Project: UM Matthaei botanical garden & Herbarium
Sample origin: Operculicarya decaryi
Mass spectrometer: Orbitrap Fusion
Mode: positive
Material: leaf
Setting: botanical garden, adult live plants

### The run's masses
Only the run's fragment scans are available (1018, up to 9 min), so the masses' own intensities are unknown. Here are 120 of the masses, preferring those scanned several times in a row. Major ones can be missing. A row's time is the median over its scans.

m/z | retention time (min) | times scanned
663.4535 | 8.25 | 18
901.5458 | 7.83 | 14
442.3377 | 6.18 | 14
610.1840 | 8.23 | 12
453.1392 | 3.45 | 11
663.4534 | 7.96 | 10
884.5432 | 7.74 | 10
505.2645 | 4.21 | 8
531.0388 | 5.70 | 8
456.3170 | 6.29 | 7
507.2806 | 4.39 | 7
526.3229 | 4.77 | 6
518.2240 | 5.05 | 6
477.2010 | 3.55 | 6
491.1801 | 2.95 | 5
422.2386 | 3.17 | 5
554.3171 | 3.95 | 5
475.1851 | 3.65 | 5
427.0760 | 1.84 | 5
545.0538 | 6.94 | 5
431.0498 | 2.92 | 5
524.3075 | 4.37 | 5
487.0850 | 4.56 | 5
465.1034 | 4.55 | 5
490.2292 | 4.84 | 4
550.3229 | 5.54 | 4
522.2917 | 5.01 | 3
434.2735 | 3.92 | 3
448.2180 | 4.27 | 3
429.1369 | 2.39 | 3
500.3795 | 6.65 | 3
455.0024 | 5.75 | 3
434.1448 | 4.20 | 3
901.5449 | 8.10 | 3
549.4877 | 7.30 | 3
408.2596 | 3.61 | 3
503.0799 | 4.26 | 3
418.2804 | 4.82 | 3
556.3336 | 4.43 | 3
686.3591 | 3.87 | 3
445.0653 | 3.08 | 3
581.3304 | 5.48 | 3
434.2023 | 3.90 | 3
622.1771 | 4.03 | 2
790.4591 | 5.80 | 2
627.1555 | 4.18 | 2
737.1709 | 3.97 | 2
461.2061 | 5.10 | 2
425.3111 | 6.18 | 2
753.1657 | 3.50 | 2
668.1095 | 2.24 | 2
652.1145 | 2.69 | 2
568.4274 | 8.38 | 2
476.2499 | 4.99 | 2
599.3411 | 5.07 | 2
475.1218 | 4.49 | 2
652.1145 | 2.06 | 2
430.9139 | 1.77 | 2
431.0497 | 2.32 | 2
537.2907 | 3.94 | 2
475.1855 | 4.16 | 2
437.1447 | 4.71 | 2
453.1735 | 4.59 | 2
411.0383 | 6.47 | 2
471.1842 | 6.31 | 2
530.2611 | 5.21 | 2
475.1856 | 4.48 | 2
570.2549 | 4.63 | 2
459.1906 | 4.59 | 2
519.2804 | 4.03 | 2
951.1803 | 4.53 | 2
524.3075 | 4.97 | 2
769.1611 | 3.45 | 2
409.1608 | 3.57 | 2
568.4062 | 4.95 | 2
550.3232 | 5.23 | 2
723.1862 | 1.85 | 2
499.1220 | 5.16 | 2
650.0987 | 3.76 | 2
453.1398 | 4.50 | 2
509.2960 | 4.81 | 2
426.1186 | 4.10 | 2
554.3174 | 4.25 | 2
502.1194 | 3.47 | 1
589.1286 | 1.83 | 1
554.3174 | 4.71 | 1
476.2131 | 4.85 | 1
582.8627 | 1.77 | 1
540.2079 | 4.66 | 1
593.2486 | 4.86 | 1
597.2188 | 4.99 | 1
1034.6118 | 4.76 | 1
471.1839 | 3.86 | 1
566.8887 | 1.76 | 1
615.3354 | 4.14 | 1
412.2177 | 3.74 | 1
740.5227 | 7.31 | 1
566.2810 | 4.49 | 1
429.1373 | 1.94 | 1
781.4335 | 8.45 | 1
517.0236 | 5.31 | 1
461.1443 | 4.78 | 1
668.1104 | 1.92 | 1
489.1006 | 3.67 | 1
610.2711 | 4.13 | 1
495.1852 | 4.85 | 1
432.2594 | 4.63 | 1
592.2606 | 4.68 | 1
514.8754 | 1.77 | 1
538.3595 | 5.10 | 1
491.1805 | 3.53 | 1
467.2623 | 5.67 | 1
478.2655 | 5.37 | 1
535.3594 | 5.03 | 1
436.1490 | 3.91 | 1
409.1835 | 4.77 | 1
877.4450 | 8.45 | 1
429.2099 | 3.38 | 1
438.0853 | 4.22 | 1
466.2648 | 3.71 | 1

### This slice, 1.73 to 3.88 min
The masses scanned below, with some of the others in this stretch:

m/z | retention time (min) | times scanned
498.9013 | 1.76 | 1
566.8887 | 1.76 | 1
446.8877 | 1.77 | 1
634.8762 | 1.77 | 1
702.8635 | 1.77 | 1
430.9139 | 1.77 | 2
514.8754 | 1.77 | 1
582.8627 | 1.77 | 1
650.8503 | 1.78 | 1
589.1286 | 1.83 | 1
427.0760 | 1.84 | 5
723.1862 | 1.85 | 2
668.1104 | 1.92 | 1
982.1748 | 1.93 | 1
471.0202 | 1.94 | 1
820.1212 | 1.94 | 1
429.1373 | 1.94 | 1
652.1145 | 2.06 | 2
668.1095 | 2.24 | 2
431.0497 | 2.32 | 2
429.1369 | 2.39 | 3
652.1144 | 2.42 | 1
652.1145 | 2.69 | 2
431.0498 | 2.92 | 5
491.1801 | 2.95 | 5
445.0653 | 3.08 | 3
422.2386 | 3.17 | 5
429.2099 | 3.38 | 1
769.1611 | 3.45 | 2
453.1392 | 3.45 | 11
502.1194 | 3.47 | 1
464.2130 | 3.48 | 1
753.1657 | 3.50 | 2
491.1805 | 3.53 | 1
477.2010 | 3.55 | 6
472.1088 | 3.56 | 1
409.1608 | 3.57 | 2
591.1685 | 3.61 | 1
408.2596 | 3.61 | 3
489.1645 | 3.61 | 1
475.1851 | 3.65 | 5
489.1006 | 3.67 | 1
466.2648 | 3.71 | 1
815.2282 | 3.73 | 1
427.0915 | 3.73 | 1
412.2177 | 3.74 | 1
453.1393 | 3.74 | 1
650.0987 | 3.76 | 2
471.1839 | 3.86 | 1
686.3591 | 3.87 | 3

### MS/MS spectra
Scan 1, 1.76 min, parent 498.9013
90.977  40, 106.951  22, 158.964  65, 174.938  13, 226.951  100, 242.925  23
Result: Likely salt cluster ion.

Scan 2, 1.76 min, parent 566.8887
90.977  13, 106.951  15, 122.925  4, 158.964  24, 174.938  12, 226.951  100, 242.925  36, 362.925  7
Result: Likely salt cluster ion.

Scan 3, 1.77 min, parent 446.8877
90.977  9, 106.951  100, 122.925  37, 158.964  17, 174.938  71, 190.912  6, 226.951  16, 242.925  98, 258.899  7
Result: Likely inorganic or metal-containing ion.

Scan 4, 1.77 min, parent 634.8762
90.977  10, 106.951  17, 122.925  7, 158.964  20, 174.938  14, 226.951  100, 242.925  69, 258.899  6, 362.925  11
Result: Likely salt cluster ion.

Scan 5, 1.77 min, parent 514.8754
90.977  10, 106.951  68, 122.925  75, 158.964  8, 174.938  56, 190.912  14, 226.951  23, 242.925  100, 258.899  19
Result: Likely inorganic or metal-containing ion.

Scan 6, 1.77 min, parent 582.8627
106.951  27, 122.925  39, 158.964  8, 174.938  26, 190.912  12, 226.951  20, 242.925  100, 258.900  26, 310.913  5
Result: Likely inorganic or metal-containing ion.

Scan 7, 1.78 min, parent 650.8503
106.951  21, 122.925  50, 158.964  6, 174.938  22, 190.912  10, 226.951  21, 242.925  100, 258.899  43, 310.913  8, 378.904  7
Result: Likely inorganic or metal-containing ion.

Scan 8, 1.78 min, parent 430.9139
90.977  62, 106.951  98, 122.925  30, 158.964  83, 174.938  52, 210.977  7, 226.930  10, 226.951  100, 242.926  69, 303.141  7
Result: Likely salt cluster ion.

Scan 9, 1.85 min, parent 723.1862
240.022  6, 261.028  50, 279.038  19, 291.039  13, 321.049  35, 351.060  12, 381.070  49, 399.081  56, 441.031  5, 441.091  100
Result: Precursor loses C12H20O10 to 399.081. Candidate ion formulas, none certain: C24H40N2O21P+ 0.09.

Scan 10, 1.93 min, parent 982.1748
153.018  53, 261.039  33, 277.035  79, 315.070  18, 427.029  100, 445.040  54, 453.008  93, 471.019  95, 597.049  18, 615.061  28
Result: Likely formula C40H36O28 ([M+NH4]+, ion C40H40NO28+).
Peak assignments: 153.018 C7H5O4+ | 261.039 C13H9O6+ | 277.035 C13H9O7+ | 427.029 C20H11O11+ | 445.040 C20H13O12+ | 471.019 C21H11O13+ | 597.049 C27H17O16+ | 615.061 C27H19O17+

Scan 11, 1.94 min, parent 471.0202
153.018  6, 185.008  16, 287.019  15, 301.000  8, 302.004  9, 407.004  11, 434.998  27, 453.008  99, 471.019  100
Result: Likely formula C21H10O13 ([M+H]+, ion C21H11O13+). Likely class: Tannins.
Chance of each structure for C21H10O13 [M+H]+: Valoneic acid dilactone, O=C(O)c1cc(O)c(O)c(O)c1Oc1cc2c(=O)oc3c(O)c(O)cc4c(=O)oc(c1O)c2c34: 0.13 | not listed: 0.87

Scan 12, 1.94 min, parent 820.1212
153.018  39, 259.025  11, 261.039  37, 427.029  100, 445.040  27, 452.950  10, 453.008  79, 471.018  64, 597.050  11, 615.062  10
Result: Likely formula C34H26O23 ([M+NH4]+, ion C34H30NO23+).
Chance of each structure for C34H26O23 [M+NH4]+: Mallotinic acid, O=C(OC1OC2COC(=O)c3cc(O)c(O)c(O)c3-c3c(cc(Oc4c(C(=O)O)cc(O)c(O)c4O)c(O)c3O)C(=O)OC(C2O)C1O)c1cc(O)c(O)c(O)c1: 0.12 | O=C(OC1OC2COC(=O)c3cc(Oc4c(C(=O)O)cc(O)c(O)c4O)c(O)c(O)c3-c3c(cc(O)c(O)c3O)C(=O)OC2C(O)C1O)c1cc(O)c(O)c(O)c1: 0.05 | O=C(OC1C(O)OC2COC(=O)c3cc(O)c(O)c(O)c3-c3c(cc(Oc4c(C(=O)O)cc(O)c(O)c4O)c(O)c3O)C(=O)OC2C1O)c1cc(O)c(O)c(O)c1: 0.04 | not listed: 0.79
Peak assignments: 153.018 C7H5O4+ | 259.025 C13H7O6+ | 261.039 C13H9O6+ | 427.029 C20H11O11+ | 445.040 C20H13O12+ | 471.018 C21H11O13+ | 597.050 C27H17O16+ | 615.062 C27H19O17+

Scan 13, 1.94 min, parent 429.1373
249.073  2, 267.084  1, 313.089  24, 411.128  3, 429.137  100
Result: Ion formula probably C17H26NaO11+. This scan alone may not settle the call.
Peak assignments: 249.073 C11H14NaO5+ loss of C6H12O6 | 267.084 C11H16NaO6+ loss of C6H10O5 | 313.089 C12H18NaO8+ loss of C5H8O3 | 411.128 C17H24NaO10+ loss of H2O | 429.137 C17H26NaO11+ precursor

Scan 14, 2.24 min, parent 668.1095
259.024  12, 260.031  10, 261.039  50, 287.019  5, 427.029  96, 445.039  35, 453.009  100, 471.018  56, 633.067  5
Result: Composition C27H26NO19+; not identified further. Likely class: Tannins.
Peak assignments: 259.024 C13H7O6+ | 261.039 C13H9O6+ | 427.029 C20H11O11+ | 445.039 C20H13O12+ | 471.018 C21H11O13+ loss of C6H15NO6

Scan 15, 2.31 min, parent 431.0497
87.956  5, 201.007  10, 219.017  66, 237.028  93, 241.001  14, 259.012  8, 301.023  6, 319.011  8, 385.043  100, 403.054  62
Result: Likely metal adduct ion.

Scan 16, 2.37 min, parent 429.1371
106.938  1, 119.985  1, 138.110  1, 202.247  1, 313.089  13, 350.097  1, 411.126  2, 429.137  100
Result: Likely formula C17H26O11 ([M+Na]+, ion C17H26NaO11+). This ion alone may not settle the call.
Peak assignments: 313.089 C12H18NaO8+ loss of C5H8O3 | 411.126 C17H24NaO10+ loss of H2O | 429.137 C17H26NaO11+ precursor

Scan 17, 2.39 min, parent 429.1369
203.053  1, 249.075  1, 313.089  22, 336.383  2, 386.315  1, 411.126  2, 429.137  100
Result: Likely formula C17H26O11 ([M+Na]+, ion C17H26NaO11+). This ion alone may not settle the call.
Peak assignments: 203.053 C6H12NaO6+ | 249.075 C11H14NaO5+ loss of C6H12O6 | 313.089 C12H18NaO8+ loss of C5H8O3 | 411.126 C17H24NaO10+ loss of H2O | 429.137 C17H26NaO11+ precursor

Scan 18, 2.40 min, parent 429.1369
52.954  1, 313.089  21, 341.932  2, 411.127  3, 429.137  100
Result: Likely formula C17H26O11 ([M+Na]+, ion C17H26NaO11+). This ion alone may not settle the call.
Peak assignments: 313.089 C12H18NaO8+ loss of C5H8O3 | 411.127 C17H24NaO10+ loss of H2O | 429.137 C17H26NaO11+ precursor

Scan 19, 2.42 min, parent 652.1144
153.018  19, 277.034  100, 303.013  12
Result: Likely formula C27H22O18 ([M+NH4]+, ion C27H26NO18+). Likely class: Tannins.
Chance of each structure for C27H22O18 [M+NH4]+: Strictinin, O=C(OC1OC2COC(=O)c3cc(O)c(O)c(O)c3-c3c(cc(O)c(O)c3O)C(=O)OC2C(O)C1O)c1cc(O)c(O)c(O)c1: 0.10 | sanguiin h4, O=C(OC1OC(CO)C(O)C2OC(=O)c3cc(O)c(O)c(O)c3-c3c(cc(O)c(O)c3O)C(=O)OC12)c1cc(O)c(O)c(O)c1: 0.05 | O=C(OC1C(O)OC2COC(=O)c3cc(O)c(O)c(O)c3-c3c(cc(O)c(O)c3O)C(=O)OC2C1O)c1cc(O)c(O)c(O)c1: 0.04 | Hippomannin A, O=CC(OC(=O)c1cc(O)c(O)c(O)c1)C(O)C1OC(=O)c2cc(O)c(O)c(O)c2-c2c(cc(O)c(O)c2O)C(=O)OCC1O: 0.04 | not listed: 0.77
Peak assignments: 153.018 C7H5O4+ | 277.034 C13H9O7+

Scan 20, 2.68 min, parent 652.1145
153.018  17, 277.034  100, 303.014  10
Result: Likely formula C27H22O18 ([M+NH4]+, ion C27H26NO18+).
Chance of each structure for C27H22O18 [M+NH4]+: Strictinin, O=C(OC1OC2COC(=O)c3cc(O)c(O)c(O)c3-c3c(cc(O)c(O)c3O)C(=O)OC2C(O)C1O)c1cc(O)c(O)c(O)c1: 0.10 | sanguiin h4, O=C(OC1OC(CO)C(O)C2OC(=O)c3cc(O)c(O)c(O)c3-c3c(cc(O)c(O)c3O)C(=O)OC12)c1cc(O)c(O)c(O)c1: 0.05 | O=C(OC1C(O)OC2COC(=O)c3cc(O)c(O)c(O)c3-c3c(cc(O)c(O)c3O)C(=O)OC2C1O)c1cc(O)c(O)c(O)c1: 0.04 | Hippomannin A, O=CC(OC(=O)c1cc(O)c(O)c(O)c1)C(O)C1OC(=O)c2cc(O)c(O)c(O)c2-c2c(cc(O)c(O)c2O)C(=O)OCC1O: 0.04 | not listed: 0.77
Peak assignments: 153.018 C7H5O4+ | 277.034 C13H9O7+

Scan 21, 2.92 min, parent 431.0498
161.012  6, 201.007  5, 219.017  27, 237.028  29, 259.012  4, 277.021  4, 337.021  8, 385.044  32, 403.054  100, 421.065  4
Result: Likely metal adduct ion.

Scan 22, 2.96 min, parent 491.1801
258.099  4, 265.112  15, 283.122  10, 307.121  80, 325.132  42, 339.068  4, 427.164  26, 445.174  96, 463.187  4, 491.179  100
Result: Precursor loses CH2O2 to 445.174, CH2O2 + H2O to 427.164. Candidate ion formulas, none certain: C19H31N4O9S+ 0.17; C25H28N2NaO7+ 0.13.

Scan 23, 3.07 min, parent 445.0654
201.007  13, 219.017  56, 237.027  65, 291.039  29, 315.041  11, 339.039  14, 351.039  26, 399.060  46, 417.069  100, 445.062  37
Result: Likely metal adduct ion.

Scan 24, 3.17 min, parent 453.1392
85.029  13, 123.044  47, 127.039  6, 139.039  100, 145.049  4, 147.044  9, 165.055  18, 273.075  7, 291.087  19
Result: Likely formula C21H24O11 ([M+H]+, ion C21H25O11+). Likely class: Flavonoids.
Chance of each structure for C21H24O11 [M+H]+: Catechin 7-O-glucopyranoside, OCC1OC(Oc2cc(O)c3c(c2)OC(c2ccc(O)c(O)c2)C(O)C3)C(O)C(O)C1O: 0.50 | Catechin-5-O-glucoside, OCC1OC(Oc2cc(O)cc3c2CC(O)C(c2ccc(O)c(O)c2)O3)C(O)C(O)C1O: 0.17 | Catechin 4'-O-glucopyranoside, OCC1OC(Oc2ccc(C3Oc4cc(O)cc(O)c4CC3O)cc2O)C(O)C(O)C1O: 0.07 | Catechin 3'-glucoside, OCC1OC(Oc2cc(C3Oc4cc(O)cc(O)c4CC3O)ccc2O)C(O)C(O)C1O: 0.05 | not listed: 0.21
Peak assignments: 85.029 C4H5O2+ | 123.044 C7H7O2+ | 127.039 C6H7O3+ | 139.039 C7H7O3+ | 145.049 C6H9O4+ | 147.044 C9H7O2+ | 165.055 C9H9O3+ | 273.075 C15H13O5+ loss of C6H12O6 | 291.087 C15H15O6+ loss of C6H10O5

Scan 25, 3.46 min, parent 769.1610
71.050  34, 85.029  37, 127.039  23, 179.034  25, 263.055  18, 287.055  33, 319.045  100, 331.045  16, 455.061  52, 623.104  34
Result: Likely formula C36H32O19 ([M+H]+, ion C36H33O19+). Likely class: Flavonoids.
Peak assignments: 71.050 C4H7O+ | 85.029 C4H5O2+ | 127.039 C6H7O3+ | 179.034 C9H7O4+ | 263.055 C13H11O6+ | 287.055 C15H11O6+ | 319.045 C15H11O8+ | 331.045 C16H11O8+ | 455.061 C22H15O11+ | 623.104 C30H23O15+ loss of C6H10O4

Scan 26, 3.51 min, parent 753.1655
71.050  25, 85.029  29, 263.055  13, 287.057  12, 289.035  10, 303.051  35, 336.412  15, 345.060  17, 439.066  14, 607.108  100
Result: Likely formula C36H32O18 ([M+H]+, ion C36H33O18+). Likely class: Flavonoids.
Peak assignments: 71.050 C4H7O+ | 85.029 C4H5O2+ | 263.055 C13H11O6+ | 287.057 C15H11O6+ | 289.035 C14H9O7+ | 303.051 C15H11O7+ | 345.060 C17H13O8+ | 439.066 C22H15O10+ | 607.108 C30H23O14+ loss of C6H10O4

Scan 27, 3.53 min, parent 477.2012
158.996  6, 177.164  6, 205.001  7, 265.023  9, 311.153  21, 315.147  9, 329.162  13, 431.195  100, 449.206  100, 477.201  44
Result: Precursor loses CO to 449.206, CH2O2 to 431.195.

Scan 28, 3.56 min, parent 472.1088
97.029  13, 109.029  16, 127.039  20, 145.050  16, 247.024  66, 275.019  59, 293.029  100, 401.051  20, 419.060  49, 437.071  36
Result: Ion formula probably C19H22NO13+.
Peak assignments: 97.029 C5H5O2+ | 109.029 C6H5O2+ | 127.039 C6H7O3+ | 145.050 C6H9O4+ | 247.024 C12H7O6+ | 275.019 C13H7O7+ loss of C6H15NO6 | 293.029 C13H9O8+ loss of C6H13NO5 | 401.051 C19H13O10+ | 419.060 C19H15O11+ loss of 2 H2O + NH3 | 437.071 C19H17O12+ loss of H2O + NH3

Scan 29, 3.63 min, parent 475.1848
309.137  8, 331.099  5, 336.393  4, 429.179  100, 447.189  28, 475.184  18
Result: Ion formula probably C25H28N2NaO6+. This ion alone may not settle the call.
Peak assignments: 309.137 C20H18N2Na+ loss of C5H10O6 | 429.179 C24H26N2NaO4+ loss of CH2O2 | 447.189 C24H28N2NaO5+ loss of CO | 475.184 C25H28N2NaO6+ precursor

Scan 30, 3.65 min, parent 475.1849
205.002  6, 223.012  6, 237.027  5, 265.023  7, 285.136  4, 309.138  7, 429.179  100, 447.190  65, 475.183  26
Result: Ion formula probably C25H28N2NaO6+. This ion alone may not settle the call.
Peak assignments: 237.027 C11H6N2NaO3+ | 285.136 C18H18N2Na+ loss of C7H10O6 | 429.179 C24H26N2NaO4+ loss of CH2O2 | 447.190 C24H28N2NaO5+ loss of CO | 475.183 C25H28N2NaO6+ precursor

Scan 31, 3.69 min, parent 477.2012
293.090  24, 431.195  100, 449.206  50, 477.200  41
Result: Precursor loses CO to 449.206, CH2O2 to 431.195.

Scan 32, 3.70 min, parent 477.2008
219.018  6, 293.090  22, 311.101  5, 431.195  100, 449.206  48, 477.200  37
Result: Ion formula probably C25H30N2NaO6+. This ion alone may not settle the call.
Peak assignments: 293.090 C15H14N2NaO3+ loss of C10H16O3 | 311.101 C15H16N2NaO4+ loss of C10H14O2 | 431.195 C24H28N2NaO4+ loss of CH2O2 | 449.206 C24H30N2NaO5+ loss of CO | 477.200 C25H30N2NaO6+ precursor

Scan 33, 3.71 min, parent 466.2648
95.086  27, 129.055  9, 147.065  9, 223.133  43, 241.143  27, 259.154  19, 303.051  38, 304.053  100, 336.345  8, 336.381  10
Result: Composition C21H40NO10+; not identified further. This scan alone may not settle the call. Some main peaks are unassigned, so the spectrum may be mixed.

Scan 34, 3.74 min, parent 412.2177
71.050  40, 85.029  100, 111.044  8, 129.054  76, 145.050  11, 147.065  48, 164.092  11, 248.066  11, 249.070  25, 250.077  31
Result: Likely formula C17H30O10 ([M+NH4]+, ion C17H34NO10+).
Chance of each structure for C17H30O10 [M+NH4]+: C=C(C)CCOC1OC(COC2OC(C)C(O)C(O)C2O)C(O)C(O)C1O (in silico): 0.11 | C=CC(C)(C)OC1OC(COC2OC(C)C(O)C(O)C2O)C(O)C(O)C1O: 0.06 | C=C(C)CCOC1OC(CO)C(O)C(O)C1OC1OC(C)C(O)C(O)C1O (in silico): 0.04 | not listed: 0.79
Peak assignments: 71.050 C4H7O+ | 85.029 C4H5O2+ | 111.044 C6H7O2+ | 129.054 C6H9O3+ | 145.050 C6H9O4+ | 147.065 C6H11O4+ | 164.092 C6H14NO4+

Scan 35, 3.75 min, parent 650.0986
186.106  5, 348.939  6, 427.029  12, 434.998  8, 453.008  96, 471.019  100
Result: Ion formula probably C27H24NO18+. Likely class: Tannins.
Peak assignments: 427.029 C20H11O11+ | 471.019 C21H11O13+ loss of C6H13NO5

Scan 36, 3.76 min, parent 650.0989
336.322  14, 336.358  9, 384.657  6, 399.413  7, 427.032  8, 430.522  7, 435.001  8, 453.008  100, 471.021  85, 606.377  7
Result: Ion formula probably C27H24NO18+. Likely class: Tannins.
Peak assignments: 427.032 C20H11O11+ | 471.021 C21H11O13+ loss of C6H13NO5

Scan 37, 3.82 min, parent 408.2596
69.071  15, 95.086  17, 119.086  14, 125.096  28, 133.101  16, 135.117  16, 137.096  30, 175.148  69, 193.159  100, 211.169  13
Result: Likely formula C19H34O8 ([M+NH4]+, ion C19H38NO8+).
Peak assignments: 69.071 C5H9+ | 95.086 C7H11+ | 119.086 C9H11+ | 125.096 C8H13O+ | 133.101 C10H13+ | 135.117 C10H15+ | 137.096 C9H13O+ | 175.148 C13H19+ | 193.159 C13H21O+ | 211.169 C13H23O2+ loss of C6H15NO6

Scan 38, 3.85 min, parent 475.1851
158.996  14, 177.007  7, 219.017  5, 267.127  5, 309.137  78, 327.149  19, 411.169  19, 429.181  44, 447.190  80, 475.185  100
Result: Ion formula probably C25H28N2NaO6+. This ion alone may not settle the call.
Peak assignments: 309.137 C20H18N2Na+ loss of C5H10O6 | 411.169 C24H24N2NaO3+ loss of CH2O2 + H2O | 429.181 C24H26N2NaO4+ loss of CH2O2 | 447.190 C24H28N2NaO5+ loss of CO | 475.185 C25H28N2NaO6+ precursor

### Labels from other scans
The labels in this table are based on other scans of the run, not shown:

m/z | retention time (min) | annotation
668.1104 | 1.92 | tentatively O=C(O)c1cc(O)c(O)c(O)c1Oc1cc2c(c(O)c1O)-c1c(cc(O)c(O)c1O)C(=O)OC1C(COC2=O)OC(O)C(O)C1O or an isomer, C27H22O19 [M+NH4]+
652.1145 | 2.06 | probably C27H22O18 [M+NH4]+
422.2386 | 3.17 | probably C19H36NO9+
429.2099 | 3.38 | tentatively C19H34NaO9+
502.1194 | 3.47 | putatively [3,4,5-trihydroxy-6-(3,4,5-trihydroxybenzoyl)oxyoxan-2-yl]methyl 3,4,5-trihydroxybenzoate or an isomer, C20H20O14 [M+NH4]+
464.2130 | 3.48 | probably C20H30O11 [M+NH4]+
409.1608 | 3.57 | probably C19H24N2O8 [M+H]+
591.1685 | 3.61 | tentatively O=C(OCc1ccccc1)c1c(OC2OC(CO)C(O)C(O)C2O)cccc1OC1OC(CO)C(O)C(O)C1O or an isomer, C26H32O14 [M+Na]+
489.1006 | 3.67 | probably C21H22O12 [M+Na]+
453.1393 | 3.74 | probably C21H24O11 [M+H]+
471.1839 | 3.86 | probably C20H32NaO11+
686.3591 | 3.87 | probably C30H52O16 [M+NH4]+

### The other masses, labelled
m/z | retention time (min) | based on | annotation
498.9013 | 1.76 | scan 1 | probably a salt cluster ion
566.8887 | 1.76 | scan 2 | probably a salt cluster ion
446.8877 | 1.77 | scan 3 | probably an inorganic or metal-containing ion
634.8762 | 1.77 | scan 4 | probably a salt cluster ion
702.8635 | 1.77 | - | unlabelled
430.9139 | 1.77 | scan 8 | probably a salt cluster ion
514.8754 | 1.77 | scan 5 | probably an inorganic or metal-containing ion
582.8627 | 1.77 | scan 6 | probably an inorganic or metal-containing ion
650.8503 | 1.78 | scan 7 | probably an inorganic or metal-containing ion
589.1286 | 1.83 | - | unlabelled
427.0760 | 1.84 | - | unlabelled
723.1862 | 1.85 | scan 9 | unlabelled
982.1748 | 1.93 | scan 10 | probably C40H36O28 [M+NH4]+
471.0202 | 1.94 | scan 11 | probably C21H10O13 [M+H]+
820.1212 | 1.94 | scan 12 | probably C34H26O23 [M+NH4]+
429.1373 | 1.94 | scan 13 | tentatively C17H26NaO11+
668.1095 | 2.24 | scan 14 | C27H26NO19+
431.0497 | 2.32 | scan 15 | probably a metal adduct ion
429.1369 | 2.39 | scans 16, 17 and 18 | probably C17H26O11 [M+Na]+
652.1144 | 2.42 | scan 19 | probably C27H22O18 [M+NH4]+
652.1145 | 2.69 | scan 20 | probably C27H22O18 [M+NH4]+
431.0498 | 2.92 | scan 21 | probably a metal adduct ion
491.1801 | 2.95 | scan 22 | unlabelled
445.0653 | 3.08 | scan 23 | probably a metal adduct ion
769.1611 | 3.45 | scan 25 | probably C36H32O19 [M+H]+
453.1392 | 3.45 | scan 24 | probably C21H24O11 [M+H]+
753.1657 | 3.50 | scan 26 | probably C36H32O18 [M+H]+
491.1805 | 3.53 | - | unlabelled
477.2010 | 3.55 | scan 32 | tentatively C25H30N2NaO6+
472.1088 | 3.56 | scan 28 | tentatively C19H22NO13+
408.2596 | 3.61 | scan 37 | probably C19H34O8 [M+NH4]+
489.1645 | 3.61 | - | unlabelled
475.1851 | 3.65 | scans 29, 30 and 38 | tentatively C25H28N2NaO6+
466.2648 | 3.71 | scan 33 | probably C21H40NO10+ (the spectrum may be mixed)
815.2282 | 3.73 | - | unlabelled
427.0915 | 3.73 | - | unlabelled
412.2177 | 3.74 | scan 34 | probably C17H30O10 [M+NH4]+
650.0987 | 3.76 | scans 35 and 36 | tentatively C27H24NO18+